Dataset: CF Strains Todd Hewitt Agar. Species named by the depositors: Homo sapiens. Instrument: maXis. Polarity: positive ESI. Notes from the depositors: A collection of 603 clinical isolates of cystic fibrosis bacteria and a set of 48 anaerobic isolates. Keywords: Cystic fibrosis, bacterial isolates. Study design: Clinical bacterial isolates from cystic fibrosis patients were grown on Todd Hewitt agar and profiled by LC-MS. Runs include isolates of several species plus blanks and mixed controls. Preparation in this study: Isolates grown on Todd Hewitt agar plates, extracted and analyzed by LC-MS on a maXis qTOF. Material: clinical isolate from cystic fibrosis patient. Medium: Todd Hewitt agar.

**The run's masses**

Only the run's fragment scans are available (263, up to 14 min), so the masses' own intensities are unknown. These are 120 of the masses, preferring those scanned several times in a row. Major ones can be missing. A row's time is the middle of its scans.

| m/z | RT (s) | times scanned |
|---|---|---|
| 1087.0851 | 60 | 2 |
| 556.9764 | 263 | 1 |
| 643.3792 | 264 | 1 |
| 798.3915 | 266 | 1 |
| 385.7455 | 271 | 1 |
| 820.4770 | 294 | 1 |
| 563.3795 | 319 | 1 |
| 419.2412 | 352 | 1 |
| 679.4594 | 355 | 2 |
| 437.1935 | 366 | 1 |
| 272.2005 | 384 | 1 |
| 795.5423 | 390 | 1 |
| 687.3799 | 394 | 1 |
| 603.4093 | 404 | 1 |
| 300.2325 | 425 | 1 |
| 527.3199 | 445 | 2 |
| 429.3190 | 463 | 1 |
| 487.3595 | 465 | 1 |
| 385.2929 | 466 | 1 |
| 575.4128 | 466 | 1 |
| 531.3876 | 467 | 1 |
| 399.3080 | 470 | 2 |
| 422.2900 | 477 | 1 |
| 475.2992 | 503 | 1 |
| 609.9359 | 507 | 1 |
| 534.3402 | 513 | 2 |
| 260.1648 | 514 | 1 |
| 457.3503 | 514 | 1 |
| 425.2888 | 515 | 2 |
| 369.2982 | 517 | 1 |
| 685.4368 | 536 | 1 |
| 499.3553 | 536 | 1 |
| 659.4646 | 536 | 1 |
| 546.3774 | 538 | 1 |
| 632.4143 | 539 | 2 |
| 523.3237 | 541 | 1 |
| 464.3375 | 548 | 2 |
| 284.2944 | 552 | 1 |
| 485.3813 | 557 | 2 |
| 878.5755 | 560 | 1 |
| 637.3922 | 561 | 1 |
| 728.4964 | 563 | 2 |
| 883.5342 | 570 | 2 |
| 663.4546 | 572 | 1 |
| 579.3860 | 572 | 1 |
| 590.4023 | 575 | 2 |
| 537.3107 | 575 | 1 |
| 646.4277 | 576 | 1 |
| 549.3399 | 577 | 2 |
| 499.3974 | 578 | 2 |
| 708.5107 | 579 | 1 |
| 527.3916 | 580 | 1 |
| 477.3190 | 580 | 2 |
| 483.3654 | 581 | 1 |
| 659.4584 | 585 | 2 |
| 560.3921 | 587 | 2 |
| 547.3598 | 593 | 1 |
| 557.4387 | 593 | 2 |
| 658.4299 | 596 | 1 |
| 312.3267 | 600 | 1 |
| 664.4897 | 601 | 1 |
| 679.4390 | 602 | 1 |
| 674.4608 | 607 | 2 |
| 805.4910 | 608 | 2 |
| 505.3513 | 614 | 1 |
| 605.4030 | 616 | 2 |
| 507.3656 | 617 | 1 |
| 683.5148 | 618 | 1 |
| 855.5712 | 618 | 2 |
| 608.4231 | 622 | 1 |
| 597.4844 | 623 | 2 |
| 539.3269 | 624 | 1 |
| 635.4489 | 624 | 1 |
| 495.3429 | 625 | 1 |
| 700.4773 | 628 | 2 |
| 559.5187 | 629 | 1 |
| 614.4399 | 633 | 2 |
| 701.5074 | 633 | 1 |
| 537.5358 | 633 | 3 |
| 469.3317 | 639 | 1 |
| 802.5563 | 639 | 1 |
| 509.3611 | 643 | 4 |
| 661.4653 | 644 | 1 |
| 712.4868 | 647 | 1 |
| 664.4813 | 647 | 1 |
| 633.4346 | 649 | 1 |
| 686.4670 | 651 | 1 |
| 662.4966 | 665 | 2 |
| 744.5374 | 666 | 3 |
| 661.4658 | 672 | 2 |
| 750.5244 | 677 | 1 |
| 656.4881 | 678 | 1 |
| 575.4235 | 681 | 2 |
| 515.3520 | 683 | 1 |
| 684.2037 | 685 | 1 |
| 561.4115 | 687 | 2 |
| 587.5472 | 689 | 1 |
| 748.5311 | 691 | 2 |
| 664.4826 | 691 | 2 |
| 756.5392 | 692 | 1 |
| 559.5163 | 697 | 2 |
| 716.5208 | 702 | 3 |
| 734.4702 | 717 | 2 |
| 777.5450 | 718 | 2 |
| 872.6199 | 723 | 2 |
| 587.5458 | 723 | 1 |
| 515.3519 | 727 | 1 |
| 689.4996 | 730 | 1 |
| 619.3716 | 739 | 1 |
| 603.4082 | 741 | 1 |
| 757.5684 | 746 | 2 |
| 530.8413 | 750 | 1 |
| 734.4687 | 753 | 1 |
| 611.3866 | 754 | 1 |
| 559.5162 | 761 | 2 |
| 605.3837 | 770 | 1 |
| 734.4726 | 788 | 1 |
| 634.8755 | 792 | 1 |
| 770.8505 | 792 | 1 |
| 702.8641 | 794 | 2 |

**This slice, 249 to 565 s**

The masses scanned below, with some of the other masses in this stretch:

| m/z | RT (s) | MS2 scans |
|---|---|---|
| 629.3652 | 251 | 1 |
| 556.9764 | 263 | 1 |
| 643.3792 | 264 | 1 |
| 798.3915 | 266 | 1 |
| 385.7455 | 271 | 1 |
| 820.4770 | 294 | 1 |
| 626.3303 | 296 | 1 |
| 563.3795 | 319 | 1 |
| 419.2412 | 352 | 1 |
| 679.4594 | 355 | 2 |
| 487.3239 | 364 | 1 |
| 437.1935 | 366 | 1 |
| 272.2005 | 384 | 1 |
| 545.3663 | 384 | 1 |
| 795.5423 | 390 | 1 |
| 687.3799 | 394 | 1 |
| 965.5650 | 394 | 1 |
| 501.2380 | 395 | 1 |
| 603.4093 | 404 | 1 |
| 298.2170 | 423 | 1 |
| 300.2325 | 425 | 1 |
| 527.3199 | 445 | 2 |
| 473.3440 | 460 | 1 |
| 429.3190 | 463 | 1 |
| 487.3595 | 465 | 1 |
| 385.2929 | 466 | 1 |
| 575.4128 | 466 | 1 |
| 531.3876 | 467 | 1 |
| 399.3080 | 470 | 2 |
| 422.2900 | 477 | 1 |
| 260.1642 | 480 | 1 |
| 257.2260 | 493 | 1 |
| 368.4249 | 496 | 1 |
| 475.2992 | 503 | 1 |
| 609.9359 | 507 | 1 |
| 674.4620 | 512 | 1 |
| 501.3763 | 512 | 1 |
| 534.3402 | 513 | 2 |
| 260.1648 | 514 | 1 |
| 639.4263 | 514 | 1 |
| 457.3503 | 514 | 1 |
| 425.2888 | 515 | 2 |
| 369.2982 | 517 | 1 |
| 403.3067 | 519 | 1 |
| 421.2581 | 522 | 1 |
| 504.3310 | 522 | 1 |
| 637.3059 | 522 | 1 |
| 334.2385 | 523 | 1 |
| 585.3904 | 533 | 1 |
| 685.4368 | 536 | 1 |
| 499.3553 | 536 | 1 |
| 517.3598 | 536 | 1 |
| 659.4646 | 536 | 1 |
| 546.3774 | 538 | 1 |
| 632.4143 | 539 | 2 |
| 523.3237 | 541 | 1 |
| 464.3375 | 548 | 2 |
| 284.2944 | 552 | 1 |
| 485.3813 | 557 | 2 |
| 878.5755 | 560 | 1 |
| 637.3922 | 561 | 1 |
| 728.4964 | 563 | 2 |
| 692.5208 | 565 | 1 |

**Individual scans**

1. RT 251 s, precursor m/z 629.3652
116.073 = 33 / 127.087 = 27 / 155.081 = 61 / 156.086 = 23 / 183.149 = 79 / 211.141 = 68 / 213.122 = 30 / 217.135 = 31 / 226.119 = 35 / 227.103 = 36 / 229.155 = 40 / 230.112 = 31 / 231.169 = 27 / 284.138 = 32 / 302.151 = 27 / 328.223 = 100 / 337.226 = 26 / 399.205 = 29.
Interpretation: Tentative composition C32H49N6O7+.
Ranked candidates for C32H48N6O7 [M+H]+:
- CCC(C)C(NC(=O)C1CCCN1C(=O)C(Cc1ccccc1)NC(=O)C1CCCN1C(=O)CN)C(=O)NC(C(=O)O)C(C)C: 20%
- CCC(C)C(NC(=O)C(NC(=O)C1CCCN1C(=O)C(Cc1ccccc1)NC(=O)C1CCCN1C(=O)CN)C(C)C)C(=O)O: 4%
- none of these: 76%
Peak formulas, by exact mass:
- 127.087 C6H11N2O+
- 155.081 C7H11N2O2+
- 183.149 C10H19N2O+
- 213.122 C10H17N2O3+
- 226.119 C10H16N3O3+
- 229.155 C11H21N2O3+
- 230.112 C9H16N3O4+
- 231.169 C11H23N2O3+
- 284.138 C16H18N3O2+
- 328.223 C16H30N3O4+
- 337.226 C22H29N2O+

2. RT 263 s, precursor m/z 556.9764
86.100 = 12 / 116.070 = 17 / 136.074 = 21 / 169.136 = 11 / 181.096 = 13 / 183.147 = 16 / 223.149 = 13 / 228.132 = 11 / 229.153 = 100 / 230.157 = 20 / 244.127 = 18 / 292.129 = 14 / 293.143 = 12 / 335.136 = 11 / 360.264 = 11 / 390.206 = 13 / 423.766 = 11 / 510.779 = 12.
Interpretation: Fragments with one fitting formula: 116.070 C5H10NO2+. Formula: undetermined. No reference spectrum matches.

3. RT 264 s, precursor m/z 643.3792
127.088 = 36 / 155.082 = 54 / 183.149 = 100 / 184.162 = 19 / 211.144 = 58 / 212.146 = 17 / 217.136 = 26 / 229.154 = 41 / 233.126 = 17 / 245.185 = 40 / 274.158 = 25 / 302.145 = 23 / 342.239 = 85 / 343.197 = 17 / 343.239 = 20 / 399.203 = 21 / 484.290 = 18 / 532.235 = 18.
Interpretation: Tentative composition C33H51N6O7+.
Ranked candidates for C33H50N6O7 [M+H]+:
- CCC(C)C(NC(=O)C1CCCN1C(=O)C(Cc1ccccc1)NC(=O)C1CCCN1C(=O)CN)C(=O)NC(CC(C)C)C(=O)O: 10%
- CCC(C)C(NC(=O)C(NC(=O)C1CCCN1C(=O)C(Cc1ccccc1)NC(=O)C1CCCN1C(=O)CN)C(C)CC)C(=O)O: 10%
- none of these: 80%
Peak formulas, by exact mass:
- 155.082 C7H11N2O2+
- 183.149 C10H19N2O+
- 211.144 C11H19N2O2+
- 229.154 C11H21N2O3+
- 245.185 C12H25N2O3+
- 274.158 C20H20N+
- 302.145 C11H20N5O5+
- 342.239 C17H32N3O4+
- 343.197 C15H27N4O5+
- 399.203 C21H27N4O4+
- 484.290 C26H38N5O4+

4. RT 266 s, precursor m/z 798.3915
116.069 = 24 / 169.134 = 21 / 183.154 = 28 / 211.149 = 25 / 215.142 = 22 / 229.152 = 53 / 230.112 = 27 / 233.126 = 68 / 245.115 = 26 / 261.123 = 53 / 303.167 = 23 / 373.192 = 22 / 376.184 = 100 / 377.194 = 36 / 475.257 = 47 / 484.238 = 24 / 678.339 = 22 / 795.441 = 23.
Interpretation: C40H56N5O12+; most likely C40H55N5O12 as [M+H]+. No structure assigned. This scan alone may not settle the call.
Peak formulas, by exact mass:
- 169.134 C9H17N2O+
- 211.149 C16H19+
- 215.142 C15H19O+
- 230.112 C9H16N3O4+
- 261.123 C14H17N2O3+
- 678.339 C37H48N3O9+

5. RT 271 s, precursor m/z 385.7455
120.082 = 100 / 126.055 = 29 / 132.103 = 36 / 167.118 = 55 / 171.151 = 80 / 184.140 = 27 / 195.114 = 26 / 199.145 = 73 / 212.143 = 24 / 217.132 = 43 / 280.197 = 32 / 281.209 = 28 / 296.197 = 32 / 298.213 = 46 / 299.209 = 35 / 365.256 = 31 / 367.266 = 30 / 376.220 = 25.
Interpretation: Fragments with one fitting formula: 132.103 C6H14NO2+, 126.055 C6H8NO2+. Formula: undetermined. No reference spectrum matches.

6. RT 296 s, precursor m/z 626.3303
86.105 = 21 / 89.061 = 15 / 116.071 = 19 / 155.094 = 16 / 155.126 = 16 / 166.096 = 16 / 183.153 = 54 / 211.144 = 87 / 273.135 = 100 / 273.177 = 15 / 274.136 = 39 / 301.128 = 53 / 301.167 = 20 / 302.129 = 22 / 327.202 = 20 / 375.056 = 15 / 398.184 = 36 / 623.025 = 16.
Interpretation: C31H44N7O7+; most likely C31H43N7O7 as [M+H]+. No structure assigned. This scan alone may not settle the call.
Peak formulas, by exact mass:
- 116.071 C5H10NO2+
- 166.096 C8H12N3O+
- 211.144 C11H19N2O2+
- 327.202 C15H27N4O4+
- 398.184 C20H24N5O4+

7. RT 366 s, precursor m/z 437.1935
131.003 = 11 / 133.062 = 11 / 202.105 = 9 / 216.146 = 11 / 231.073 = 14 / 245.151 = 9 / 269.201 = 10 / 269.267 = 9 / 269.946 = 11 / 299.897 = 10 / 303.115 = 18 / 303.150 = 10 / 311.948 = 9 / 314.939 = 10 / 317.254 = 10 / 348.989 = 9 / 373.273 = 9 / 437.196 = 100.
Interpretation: Tentative composition C24H30NaO6+. This ion alone may not settle the call.

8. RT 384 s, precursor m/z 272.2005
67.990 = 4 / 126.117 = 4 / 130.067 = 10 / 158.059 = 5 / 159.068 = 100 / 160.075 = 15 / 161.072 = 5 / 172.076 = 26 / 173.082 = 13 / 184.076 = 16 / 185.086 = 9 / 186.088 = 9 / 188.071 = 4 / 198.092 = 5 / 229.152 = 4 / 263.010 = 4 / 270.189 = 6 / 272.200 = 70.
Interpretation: Tentatively 2-Nonylquinolin-4(1h)-One, CCCCCCCCCc1cc(=O)c2ccccc2[nH]1 or a related isomer (C18H25NO, [M+H]+). This scan alone may not settle the call.
Ranked candidates for C18H25NO [M+H]+:
- 2-Nonylquinolin-4(1h)-One, CCCCCCCCCc1cc(=O)c2ccccc2[nH]1: 25%
- 3-methyl-2-octyl-1H-quinolin-4-one, CCCCCCCCc1[nH]c2ccccc2c(=O)c1C: 15%
- none of these: 60%
Peak formulas, by exact mass:
- 158.059 C10H8NO+
- 160.075 C10H10NO+
- 172.076 C11H10NO+
- 272.200 C18H26NO+ (precursor)

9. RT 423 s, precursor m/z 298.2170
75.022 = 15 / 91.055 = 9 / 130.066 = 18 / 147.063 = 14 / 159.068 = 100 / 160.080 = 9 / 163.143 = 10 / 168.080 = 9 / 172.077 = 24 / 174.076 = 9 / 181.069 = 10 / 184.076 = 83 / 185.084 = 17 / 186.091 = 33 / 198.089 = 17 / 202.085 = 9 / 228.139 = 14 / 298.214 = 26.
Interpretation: Tentative formulas, best first: C20H28NO+ 0.87. The first would be C20H27NO as [M+H]+. Under C20H28NO+: fragment formulas: 228.139 C15H18NO+, 198.089 C13H12NO+, 186.091 C12H12NO+, 184.076 C12H10NO+, 168.080 C12H10N+, 130.066 C9H8N+, 91.055 C7H7+. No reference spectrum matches.

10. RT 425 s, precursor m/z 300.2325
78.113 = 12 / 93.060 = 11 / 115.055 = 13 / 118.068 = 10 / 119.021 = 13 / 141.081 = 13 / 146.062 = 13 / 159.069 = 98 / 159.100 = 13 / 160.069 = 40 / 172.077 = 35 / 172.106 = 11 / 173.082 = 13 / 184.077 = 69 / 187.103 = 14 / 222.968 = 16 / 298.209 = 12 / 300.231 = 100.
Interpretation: Tentative composition C20H30NO+.

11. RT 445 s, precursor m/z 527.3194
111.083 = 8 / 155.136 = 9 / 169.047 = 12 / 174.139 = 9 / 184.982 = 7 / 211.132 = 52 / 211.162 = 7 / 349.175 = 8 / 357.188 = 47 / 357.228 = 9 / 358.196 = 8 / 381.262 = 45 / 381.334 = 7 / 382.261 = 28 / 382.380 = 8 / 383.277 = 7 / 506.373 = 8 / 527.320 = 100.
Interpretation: Tentatively Rha-C10-C10, CCCCCCCC(CC(=O)O)OC(=O)CC(CCCCCCC)OC1OC(C)C(O)C(O)C1O or a related isomer (C26H48O9, [M+Na]+).
Peak formulas, by exact mass:
- 169.047 C6H10NaO4+
- 211.132 C12H19O3+
- 357.228 C19H33O6+
- 527.320 C26H48NaO9+ (precursor)

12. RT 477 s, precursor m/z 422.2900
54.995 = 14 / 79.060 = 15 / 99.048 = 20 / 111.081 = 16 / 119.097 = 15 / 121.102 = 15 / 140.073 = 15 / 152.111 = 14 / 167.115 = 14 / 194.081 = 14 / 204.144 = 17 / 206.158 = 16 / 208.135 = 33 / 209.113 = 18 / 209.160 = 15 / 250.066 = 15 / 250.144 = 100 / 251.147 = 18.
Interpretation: Tentative composition C24H40NO5+. Much of the strong signal is not assigned to this ion.

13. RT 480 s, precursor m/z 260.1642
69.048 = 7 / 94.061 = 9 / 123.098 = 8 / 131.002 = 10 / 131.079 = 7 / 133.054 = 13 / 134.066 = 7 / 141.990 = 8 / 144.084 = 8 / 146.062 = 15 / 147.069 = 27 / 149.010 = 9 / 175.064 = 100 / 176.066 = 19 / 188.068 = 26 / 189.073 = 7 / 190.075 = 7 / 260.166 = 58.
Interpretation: Tentatively 2-heptyl-3-hydroxy-4(1H)-Quinolone, CCCCCCCc1nc2ccccc2c(O)c1O or a related isomer (C16H21NO2, [M+H]+). This scan alone may not settle the call.
Ranked candidates for C16H21NO2 [M+H]+:
- 2-heptyl-3-hydroxy-4(1H)-Quinolone, CCCCCCCc1nc2ccccc2c(O)c1O: 35%
- none of these: 65%

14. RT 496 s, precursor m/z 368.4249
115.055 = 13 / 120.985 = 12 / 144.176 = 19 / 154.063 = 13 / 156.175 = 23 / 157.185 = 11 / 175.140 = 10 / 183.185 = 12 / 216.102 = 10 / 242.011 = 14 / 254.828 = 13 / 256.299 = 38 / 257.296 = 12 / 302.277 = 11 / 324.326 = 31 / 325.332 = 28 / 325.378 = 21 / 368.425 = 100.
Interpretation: Ion formula C25H54N+; adduct and structure open.

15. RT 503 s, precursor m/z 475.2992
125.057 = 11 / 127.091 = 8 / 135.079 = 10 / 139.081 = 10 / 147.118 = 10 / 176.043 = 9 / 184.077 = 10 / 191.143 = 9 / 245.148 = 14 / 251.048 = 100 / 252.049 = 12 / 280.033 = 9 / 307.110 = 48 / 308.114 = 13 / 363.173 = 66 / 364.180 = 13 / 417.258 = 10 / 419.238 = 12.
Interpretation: Ion formula C28H44O4P+; adduct and structure open. This scan alone may not settle the call.

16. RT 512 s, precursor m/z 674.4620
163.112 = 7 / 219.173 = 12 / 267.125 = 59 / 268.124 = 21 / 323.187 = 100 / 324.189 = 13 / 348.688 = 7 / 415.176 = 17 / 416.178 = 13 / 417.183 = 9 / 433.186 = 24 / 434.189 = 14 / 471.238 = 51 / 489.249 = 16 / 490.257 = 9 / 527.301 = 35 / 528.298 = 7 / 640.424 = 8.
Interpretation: Tentative composition C39H64NO8+. This ion alone may not settle the call.
Peak formulas, by exact mass:
- 163.112 C11H15O+
- 219.173 C15H23O+
- 433.186 C23H29O8+
- 489.249 C27H37O8+

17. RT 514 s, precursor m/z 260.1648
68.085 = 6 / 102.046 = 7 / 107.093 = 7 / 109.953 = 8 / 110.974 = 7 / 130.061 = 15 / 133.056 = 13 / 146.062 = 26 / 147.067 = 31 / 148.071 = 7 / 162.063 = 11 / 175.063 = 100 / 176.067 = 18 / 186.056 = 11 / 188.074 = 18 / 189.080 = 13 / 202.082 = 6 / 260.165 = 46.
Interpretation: [M+H]+ of C16H21NO2; probably 2-heptyl-3-hydroxy-4(1H)-Quinolone, CCCCCCCc1nc2ccccc2c(O)c1O or a near isomer. Class: Quinolines and derivatives.
Ranked candidates for C16H21NO2 [M+H]+:
- 2-heptyl-3-hydroxy-4(1H)-Quinolone, CCCCCCCc1nc2ccccc2c(O)c1O: 43%
- none of these: 57%

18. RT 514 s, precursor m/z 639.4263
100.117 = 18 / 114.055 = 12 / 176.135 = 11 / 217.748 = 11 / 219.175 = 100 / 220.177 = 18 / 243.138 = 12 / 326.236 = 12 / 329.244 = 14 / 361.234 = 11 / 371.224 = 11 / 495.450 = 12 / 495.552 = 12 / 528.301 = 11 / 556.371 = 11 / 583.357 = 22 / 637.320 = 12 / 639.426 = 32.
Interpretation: Tentative composition C39H59O7+. This ion alone may not settle the call.
Peak formulas, by exact mass:
- 219.175 C15H23O+
- 243.138 C16H19O2+
- 329.244 C22H33O2+
- 361.234 C22H33O4+
- 583.357 C35H51O7+ (loss of C4H8)
- 639.426 C39H59O7+ (precursor)

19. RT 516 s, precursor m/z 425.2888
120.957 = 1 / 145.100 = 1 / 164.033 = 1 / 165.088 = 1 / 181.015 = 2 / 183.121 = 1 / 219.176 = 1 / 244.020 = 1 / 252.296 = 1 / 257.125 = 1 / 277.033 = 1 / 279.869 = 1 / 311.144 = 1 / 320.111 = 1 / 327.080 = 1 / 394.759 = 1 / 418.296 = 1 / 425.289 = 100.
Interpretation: Tentative composition C22H42NaO6+. This scan alone may not settle the call.

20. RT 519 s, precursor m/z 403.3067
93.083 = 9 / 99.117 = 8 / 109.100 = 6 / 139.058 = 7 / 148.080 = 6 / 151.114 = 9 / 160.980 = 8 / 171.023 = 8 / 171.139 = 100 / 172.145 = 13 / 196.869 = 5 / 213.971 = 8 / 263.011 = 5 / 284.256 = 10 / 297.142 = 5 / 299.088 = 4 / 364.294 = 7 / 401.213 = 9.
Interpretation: [M+H]+ of C22H42O6; probably Triethylene glycol bis(2-ethylhexanoate), CCCCC(CC)C(=O)OCCOCCOCCOC(=O)C(CC)CCCC or a near isomer.
Ranked candidates for C22H42O6 [M+H]+:
- Triethylene glycol bis(2-ethylhexanoate), CCCCC(CC)C(=O)OCCOCCOCCOC(=O)C(CC)CCCC: 38%
- 2-[2-[2-(2-ethylhexanoyloxy)ethoxy]ethoxy]ethyl octanoate, CCCCCCCC(=O)OCCOCCOCCOC(=O)C(CC)CCCC: 4%
- none of these: 58%
Peak formulas, by exact mass:
- 99.117 C7H15+
- 109.100 C8H13+
- 171.139 C10H19O2+

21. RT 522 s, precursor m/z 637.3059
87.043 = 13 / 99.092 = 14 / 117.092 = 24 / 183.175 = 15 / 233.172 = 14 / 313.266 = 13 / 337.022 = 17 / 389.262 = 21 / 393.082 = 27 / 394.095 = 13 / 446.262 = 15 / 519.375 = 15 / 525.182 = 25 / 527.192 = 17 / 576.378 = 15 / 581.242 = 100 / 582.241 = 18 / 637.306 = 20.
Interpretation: Tentative composition C23H46N6NaO13+. This scan alone may not settle the call.
Peak formulas, by exact mass:
- 99.092 C5H11N2+
- 183.175 C12H23O+
- 313.266 C13H34N6NaO+
- 581.242 C19H38N6NaO13+ (loss of C4H8)
- 637.306 C23H46N6NaO13+ (precursor)

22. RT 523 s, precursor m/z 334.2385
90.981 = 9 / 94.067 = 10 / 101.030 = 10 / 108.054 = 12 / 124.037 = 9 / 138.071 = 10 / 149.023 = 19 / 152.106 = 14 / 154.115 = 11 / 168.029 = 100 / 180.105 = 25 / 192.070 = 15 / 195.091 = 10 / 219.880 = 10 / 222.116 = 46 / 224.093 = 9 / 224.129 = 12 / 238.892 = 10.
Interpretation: Tentative composition C20H32NO3+. This scan alone may not settle the call. Much of the strong signal is not assigned to this ion.

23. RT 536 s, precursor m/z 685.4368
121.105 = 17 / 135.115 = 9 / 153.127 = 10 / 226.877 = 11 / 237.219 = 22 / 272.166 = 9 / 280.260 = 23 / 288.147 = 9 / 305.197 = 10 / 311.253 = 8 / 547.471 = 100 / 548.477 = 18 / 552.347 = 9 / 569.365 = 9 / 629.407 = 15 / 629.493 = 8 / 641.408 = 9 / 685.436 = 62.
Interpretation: Formula: undetermined. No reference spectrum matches.

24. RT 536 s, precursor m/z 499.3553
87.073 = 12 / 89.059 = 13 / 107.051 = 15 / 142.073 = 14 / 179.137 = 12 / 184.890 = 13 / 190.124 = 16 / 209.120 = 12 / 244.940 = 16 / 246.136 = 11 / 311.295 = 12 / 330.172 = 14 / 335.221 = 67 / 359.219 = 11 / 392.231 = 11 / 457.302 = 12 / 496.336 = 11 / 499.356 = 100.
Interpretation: Fragments with one fitting formula: 89.059 C4H9O2+. Formula: undetermined. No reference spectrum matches.

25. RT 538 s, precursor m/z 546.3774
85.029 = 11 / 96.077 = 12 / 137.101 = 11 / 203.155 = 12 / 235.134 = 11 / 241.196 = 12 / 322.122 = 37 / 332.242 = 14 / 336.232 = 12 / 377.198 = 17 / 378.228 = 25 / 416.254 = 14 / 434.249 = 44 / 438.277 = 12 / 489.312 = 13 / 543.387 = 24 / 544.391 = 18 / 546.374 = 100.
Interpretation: Fragments with one fitting formula: 85.029 C4H5O2+. Formula: undetermined. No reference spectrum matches.

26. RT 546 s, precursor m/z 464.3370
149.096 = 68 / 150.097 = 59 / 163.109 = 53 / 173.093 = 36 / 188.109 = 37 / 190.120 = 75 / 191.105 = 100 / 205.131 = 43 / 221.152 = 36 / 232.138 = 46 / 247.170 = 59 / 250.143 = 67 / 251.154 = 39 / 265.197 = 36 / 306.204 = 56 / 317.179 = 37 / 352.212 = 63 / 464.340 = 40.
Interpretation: Formula: undetermined. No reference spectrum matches.

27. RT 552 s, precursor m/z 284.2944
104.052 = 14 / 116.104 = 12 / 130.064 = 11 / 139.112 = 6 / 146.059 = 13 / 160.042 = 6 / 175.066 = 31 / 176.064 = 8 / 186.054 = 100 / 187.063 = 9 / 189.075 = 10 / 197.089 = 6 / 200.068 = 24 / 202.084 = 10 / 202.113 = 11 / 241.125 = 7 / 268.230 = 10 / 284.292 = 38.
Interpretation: Tentative composition C18H38NO+. This scan alone may not settle the call. Much of the strong signal is not assigned to this ion.

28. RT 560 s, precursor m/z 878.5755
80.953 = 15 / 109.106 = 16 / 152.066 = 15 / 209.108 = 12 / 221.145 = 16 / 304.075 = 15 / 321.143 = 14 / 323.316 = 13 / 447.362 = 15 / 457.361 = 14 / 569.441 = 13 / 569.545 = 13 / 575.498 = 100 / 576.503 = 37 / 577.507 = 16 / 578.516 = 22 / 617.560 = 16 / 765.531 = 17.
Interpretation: Tentative composition C45H85NO13P+.
Peak formulas, by exact mass:
- 321.143 C14H26O6P+
- 569.441 C33H61O7+
- 578.516 C36H68NO4+

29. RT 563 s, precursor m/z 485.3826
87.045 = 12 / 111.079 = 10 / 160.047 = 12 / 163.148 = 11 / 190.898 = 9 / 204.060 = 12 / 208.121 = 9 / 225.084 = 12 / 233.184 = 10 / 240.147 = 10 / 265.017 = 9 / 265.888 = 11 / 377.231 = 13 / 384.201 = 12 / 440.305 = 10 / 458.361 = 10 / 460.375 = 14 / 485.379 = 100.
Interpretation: Tentative composition C28H53O6+.

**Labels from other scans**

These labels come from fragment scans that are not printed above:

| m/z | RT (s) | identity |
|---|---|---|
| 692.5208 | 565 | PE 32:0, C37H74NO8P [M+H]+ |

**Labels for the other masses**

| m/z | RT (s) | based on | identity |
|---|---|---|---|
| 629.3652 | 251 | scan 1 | tentatively C32H49N6O7+ |
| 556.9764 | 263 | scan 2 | unknown |
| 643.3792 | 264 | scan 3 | tentatively C33H51N6O7+ |
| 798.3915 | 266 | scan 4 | probably C40H55N5O12 [M+H]+ |
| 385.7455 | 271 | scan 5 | unknown |
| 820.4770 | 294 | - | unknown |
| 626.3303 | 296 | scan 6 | probably C31H43N7O7 [M+H]+ |
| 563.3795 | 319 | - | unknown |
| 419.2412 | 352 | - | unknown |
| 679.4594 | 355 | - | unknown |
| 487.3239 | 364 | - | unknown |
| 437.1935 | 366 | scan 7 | tentatively C24H30NaO6+ |
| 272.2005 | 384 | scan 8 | tentatively 2-Nonylquinolin-4(1h)-One or an isomer, C18H25NO [M+H]+ |
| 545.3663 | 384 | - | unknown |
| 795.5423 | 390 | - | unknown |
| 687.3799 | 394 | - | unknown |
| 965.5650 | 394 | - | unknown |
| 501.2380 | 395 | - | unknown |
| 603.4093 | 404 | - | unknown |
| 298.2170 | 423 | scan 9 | unknown |
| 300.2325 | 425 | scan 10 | tentatively C20H30NO+ |
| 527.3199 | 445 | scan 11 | tentatively Rha-C10-C10 or an isomer, C26H48O9 [M+Na]+ |
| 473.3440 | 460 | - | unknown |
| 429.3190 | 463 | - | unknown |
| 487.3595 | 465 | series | likely an ethoxylated polymer, in a series with steps of C2H4O |
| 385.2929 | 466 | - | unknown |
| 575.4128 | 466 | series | likely an ethoxylated polymer, in a series with steps of C2H4O |
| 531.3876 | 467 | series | likely an ethoxylated polymer, in a series with steps of C2H4O |
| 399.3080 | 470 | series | likely an ethoxylated polymer, in a series with steps of C2H4O |
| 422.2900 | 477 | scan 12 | tentatively C24H40NO5+ (the spectrum may be mixed) |
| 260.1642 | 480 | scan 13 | tentatively 2-heptyl-3-hydroxy-4(1H)-Quinolone or an isomer, C16H21NO2 [M+H]+ |
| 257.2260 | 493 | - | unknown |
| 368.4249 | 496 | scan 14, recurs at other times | probably C25H54N+ (perhaps background, or a peak's tail) |
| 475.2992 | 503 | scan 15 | probably C28H44O4P+ |
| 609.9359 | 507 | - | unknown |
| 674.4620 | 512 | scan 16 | tentatively C39H64NO8+ |
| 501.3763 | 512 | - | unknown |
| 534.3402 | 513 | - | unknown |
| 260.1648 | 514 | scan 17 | likely 2-heptyl-3-hydroxy-4(1H)-Quinolone or an isomer, C16H21NO2 [M+H]+ |
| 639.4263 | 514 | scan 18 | tentatively C39H59O7+ |
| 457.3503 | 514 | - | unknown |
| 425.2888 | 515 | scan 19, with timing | probably [M+Na]+ of the molecule that gives 403.3067 (likely Triethylene glycol bis(2-ethylhexanoate) or an isomer), usually a lab contaminant |
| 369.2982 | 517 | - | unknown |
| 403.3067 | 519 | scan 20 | likely Triethylene glycol bis(2-ethylhexanoate) or an isomer, C22H42O6 [M+H]+, usually a lab contaminant |
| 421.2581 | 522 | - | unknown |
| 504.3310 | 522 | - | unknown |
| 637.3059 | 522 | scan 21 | tentatively C23H46N6NaO13+ |
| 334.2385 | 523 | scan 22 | tentatively C20H32NO3+ (the spectrum may be mixed) |
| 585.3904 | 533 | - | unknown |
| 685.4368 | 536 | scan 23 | unknown |
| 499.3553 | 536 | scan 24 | unknown |
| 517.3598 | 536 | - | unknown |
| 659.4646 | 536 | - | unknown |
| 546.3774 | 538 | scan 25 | unknown |
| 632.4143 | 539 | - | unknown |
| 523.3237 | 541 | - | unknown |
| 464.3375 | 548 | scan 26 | unknown |
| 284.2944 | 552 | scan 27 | tentatively C18H38NO+ (the spectrum may be mixed) |
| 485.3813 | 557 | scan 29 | tentatively C28H53O6+ |
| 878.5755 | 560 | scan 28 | tentatively C45H85NO13P+ |
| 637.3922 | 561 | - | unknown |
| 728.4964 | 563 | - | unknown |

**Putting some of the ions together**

- At 519 s, 2 masses probably come from one molecule, likely Triethylene glycol bis(2-ethylhexanoate) or an isomer (C22H42O6), usually a lab contaminant: 403.3067 [M+H]+ and 425.2888 [M+Na]+.